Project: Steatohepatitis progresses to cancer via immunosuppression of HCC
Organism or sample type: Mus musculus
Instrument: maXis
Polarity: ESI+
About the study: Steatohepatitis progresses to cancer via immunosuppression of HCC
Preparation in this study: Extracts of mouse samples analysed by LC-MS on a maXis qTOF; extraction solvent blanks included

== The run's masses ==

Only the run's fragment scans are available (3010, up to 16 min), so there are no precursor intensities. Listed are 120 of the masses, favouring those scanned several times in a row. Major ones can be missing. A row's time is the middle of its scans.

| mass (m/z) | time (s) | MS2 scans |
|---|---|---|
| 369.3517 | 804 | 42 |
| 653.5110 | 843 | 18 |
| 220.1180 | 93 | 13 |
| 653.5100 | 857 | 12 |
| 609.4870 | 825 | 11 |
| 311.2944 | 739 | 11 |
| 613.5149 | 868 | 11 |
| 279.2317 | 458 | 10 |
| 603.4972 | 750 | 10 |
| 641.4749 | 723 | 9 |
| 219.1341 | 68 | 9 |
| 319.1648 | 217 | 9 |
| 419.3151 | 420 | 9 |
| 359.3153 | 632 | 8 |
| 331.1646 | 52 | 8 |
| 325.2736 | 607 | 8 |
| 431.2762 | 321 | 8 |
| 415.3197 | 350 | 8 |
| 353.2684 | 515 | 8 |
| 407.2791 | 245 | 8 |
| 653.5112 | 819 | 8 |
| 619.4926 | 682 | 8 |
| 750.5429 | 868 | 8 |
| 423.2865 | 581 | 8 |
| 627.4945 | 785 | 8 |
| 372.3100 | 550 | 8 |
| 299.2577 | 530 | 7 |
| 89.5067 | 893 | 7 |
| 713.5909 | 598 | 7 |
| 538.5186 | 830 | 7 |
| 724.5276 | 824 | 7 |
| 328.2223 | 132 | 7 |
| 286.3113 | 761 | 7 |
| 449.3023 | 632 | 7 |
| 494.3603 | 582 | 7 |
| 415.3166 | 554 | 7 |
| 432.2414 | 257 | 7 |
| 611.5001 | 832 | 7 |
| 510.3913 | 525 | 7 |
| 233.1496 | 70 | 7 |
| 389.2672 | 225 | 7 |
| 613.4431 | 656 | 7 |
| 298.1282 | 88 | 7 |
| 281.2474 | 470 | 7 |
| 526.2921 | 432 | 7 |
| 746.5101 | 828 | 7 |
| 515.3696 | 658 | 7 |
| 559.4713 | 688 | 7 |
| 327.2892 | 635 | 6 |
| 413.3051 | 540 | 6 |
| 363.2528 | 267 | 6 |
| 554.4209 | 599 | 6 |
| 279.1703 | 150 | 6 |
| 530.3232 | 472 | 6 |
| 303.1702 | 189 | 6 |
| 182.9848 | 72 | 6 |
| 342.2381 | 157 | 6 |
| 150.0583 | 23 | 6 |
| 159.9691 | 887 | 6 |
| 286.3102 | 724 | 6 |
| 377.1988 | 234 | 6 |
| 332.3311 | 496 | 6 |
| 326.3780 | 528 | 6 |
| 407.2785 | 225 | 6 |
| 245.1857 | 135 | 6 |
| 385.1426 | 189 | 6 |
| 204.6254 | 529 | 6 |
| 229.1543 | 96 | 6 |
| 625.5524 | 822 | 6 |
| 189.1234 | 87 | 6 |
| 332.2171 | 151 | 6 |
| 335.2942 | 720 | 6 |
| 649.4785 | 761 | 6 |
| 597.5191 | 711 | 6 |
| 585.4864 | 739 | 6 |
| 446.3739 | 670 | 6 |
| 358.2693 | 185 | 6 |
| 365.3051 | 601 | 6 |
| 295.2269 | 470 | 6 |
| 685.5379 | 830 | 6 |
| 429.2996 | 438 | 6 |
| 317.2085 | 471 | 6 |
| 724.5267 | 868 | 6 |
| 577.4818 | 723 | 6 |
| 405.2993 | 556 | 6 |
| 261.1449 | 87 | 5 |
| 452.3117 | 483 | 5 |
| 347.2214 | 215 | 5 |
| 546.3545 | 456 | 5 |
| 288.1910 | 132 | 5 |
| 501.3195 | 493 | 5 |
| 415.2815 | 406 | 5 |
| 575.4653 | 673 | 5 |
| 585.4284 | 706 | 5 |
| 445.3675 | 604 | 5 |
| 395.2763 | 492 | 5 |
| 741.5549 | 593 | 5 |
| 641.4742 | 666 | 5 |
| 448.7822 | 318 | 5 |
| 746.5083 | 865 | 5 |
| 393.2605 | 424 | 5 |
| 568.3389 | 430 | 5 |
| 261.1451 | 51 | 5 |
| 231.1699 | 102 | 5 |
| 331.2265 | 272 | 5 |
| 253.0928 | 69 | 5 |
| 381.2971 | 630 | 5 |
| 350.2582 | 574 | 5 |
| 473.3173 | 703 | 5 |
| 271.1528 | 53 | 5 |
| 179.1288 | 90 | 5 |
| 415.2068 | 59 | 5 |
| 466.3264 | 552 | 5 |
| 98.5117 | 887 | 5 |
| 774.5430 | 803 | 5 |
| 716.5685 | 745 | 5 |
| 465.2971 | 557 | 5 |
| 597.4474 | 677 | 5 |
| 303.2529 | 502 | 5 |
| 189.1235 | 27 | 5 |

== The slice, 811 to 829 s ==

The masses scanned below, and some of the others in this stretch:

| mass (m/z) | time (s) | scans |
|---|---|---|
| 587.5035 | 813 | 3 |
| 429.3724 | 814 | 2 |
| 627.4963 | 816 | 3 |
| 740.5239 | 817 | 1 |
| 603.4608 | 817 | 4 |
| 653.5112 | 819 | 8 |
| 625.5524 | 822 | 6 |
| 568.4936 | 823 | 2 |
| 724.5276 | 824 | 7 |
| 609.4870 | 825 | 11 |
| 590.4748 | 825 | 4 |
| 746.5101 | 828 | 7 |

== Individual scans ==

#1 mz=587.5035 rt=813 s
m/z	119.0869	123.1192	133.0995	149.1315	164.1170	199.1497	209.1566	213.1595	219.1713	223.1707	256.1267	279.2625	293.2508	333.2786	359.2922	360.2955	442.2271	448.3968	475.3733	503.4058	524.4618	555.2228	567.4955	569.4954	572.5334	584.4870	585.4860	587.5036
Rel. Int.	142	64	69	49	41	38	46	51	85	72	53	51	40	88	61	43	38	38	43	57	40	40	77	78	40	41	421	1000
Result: Ion formula probably C38H67O4+.

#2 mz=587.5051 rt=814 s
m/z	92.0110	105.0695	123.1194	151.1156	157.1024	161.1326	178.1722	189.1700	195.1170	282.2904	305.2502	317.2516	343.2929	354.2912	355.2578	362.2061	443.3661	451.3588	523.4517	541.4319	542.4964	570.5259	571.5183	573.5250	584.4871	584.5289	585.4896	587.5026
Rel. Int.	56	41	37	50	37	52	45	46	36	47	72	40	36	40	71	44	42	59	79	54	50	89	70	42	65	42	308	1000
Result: Ion formula probably C38H67O4+. This scan alone may not settle the call.

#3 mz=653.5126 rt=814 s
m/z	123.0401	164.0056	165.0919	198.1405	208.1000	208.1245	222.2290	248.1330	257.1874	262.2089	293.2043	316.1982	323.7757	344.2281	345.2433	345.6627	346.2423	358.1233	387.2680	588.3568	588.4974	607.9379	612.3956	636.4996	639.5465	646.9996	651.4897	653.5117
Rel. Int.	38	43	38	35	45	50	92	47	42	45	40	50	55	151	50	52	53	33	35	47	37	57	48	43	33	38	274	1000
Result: Ion formula probably C40H70NaO5+. This ion alone may not settle the call.

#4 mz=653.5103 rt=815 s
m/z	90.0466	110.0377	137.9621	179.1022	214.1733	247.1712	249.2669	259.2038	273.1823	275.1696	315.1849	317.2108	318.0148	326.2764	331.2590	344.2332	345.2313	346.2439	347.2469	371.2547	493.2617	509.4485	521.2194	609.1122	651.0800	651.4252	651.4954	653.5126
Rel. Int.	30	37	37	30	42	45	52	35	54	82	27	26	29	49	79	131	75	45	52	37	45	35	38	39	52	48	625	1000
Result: Ion formula probably C40H70NaO5+. This ion alone may not settle the call.

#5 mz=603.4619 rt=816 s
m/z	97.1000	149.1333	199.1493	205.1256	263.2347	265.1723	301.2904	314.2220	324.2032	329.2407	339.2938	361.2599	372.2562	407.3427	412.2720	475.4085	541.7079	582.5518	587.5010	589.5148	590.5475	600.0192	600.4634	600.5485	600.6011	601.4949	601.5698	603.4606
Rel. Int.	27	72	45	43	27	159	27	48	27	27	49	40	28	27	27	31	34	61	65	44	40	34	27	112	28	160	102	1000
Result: No formula scored well. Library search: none.

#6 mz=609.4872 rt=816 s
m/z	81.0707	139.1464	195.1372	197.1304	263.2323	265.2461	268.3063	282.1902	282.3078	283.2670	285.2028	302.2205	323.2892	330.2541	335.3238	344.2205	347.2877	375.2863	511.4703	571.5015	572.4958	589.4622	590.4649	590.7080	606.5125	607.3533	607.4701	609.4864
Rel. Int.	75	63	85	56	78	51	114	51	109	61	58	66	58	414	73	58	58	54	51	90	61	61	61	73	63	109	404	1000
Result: Ion formula probably C40H65O4+.

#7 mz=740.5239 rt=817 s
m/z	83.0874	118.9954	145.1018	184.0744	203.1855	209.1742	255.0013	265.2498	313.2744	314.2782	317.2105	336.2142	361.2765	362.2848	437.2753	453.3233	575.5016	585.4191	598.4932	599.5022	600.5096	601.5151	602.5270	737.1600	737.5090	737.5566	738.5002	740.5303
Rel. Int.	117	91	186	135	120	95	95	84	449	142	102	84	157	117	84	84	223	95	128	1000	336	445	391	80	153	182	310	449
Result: Ion formula C41H75NO8P+; adduct and structure open. Estimated probability 0.98.

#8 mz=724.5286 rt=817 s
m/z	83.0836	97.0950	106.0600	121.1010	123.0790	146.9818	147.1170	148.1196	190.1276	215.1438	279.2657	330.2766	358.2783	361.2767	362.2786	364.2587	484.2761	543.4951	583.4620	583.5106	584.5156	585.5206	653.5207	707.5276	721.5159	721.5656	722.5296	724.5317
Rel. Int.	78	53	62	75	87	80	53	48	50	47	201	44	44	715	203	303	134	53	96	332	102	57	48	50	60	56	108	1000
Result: Neutral losses: C2H8NO4P to 583.5106. Fragments with one fitting formula: 147.1170 C11H15+, 121.1010 C9H13+. No formula scored well. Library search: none.

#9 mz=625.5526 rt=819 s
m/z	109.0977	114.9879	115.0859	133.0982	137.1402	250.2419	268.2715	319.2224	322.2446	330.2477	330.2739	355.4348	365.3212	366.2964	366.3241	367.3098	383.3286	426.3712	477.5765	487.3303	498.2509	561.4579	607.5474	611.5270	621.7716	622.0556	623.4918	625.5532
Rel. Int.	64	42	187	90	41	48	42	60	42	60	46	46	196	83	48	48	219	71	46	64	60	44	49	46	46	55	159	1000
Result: Ion formula probably C37H73N2O5+. This scan alone may not settle the call.

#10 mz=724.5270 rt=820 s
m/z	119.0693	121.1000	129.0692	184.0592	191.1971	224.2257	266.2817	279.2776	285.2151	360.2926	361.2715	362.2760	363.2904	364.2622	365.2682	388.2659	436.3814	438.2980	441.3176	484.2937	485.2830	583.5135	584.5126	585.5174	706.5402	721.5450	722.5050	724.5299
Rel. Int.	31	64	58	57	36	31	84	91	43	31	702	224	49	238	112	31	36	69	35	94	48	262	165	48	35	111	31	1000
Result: Ion formula C41H75NO7P+; adduct and structure open. This scan alone may not settle the call.

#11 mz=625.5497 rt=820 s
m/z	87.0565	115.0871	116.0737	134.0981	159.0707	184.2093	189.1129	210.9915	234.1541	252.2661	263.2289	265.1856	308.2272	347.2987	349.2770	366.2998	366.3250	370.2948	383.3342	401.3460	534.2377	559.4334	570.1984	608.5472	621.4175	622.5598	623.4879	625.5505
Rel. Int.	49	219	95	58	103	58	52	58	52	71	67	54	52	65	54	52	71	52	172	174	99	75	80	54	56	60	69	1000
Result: Ion formula probably C37H73N2O5+.

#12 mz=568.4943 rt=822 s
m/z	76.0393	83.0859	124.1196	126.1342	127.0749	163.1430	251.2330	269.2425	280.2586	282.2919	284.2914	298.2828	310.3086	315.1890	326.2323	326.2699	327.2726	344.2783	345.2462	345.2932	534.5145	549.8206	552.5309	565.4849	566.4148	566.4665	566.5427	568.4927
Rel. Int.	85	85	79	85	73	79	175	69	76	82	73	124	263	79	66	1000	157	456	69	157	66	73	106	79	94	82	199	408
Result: Ion formula probably C34H66NO5+. Estimated probability 0.71.

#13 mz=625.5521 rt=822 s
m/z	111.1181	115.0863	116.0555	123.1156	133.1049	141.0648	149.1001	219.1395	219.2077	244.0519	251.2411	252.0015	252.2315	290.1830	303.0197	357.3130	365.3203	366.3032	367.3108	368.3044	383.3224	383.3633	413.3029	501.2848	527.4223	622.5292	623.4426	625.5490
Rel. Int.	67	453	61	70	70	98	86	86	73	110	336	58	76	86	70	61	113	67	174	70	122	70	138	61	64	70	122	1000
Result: [M+H]+ of C37H72N2O5; a weak lead is NAOrn 15:0/17:0, CCCCCCCCCCCCCCC(=O)OC(CCCCCCCC)CCCCCCCC(=O)NC(CCCN)C(=O)O or something close to it.

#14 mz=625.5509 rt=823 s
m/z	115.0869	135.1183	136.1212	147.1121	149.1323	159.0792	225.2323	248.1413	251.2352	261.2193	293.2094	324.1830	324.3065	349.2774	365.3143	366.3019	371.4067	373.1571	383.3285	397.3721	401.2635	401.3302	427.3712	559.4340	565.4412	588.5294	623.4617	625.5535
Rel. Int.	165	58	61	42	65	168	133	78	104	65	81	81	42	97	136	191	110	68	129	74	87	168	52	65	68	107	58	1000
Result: Ion formula probably C37H73N2O5+.

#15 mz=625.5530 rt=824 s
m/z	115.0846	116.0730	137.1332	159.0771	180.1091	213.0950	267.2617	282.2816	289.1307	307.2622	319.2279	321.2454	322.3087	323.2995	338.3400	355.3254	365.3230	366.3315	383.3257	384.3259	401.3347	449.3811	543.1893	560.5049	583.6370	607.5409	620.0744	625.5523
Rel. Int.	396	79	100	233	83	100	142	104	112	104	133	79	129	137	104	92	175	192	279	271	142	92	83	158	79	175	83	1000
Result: Neutral losses: H2O to 607.5409. Ion formula probably C37H73N2O5+. This scan alone may not settle the call.

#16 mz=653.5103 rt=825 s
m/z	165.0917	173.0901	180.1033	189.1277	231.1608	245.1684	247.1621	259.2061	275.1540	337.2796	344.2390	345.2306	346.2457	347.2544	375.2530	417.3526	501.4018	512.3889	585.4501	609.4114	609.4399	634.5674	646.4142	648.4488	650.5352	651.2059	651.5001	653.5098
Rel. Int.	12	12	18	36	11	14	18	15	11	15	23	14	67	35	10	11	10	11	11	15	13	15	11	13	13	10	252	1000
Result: Ion formula probably C40H70NaO5+. This ion alone may not settle the call.

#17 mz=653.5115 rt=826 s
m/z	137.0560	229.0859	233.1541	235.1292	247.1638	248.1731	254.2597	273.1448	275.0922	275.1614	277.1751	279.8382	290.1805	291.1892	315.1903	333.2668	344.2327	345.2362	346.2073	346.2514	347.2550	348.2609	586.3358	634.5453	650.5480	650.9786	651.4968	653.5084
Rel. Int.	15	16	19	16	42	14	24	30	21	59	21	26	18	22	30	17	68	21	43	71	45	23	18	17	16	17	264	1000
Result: Ion formula probably C40H70NaO5+. This ion alone may not settle the call.

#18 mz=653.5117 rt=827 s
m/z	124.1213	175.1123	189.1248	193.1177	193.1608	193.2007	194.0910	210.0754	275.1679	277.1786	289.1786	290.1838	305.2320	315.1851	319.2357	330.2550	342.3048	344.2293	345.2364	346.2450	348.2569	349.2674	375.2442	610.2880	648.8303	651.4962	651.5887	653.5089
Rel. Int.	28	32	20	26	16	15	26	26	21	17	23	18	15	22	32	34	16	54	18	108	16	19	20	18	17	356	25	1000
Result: Ion formula probably C40H70NaO5+. This ion alone may not settle the call.

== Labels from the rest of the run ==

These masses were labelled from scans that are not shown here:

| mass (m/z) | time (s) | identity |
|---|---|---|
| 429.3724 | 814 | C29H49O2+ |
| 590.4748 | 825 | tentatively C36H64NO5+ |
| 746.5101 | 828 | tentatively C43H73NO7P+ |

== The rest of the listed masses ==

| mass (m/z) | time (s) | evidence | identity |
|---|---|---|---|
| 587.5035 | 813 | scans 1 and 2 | tentatively C38H67O4+ |
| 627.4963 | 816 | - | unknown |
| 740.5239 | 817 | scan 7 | C41H75NO8P+ |
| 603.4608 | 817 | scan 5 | unknown |
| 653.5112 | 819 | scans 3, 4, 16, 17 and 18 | tentatively C40H70NaO5+ |
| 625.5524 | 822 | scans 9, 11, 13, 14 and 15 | tentatively NAOrn 15:0/17:0 or an isomer, C37H72N2O5 [M+H]+ |
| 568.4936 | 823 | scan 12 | tentatively C34H66NO5+ |
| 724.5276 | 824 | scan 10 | probably C41H75NO7P+ |
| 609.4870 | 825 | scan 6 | tentatively C40H65O4+ |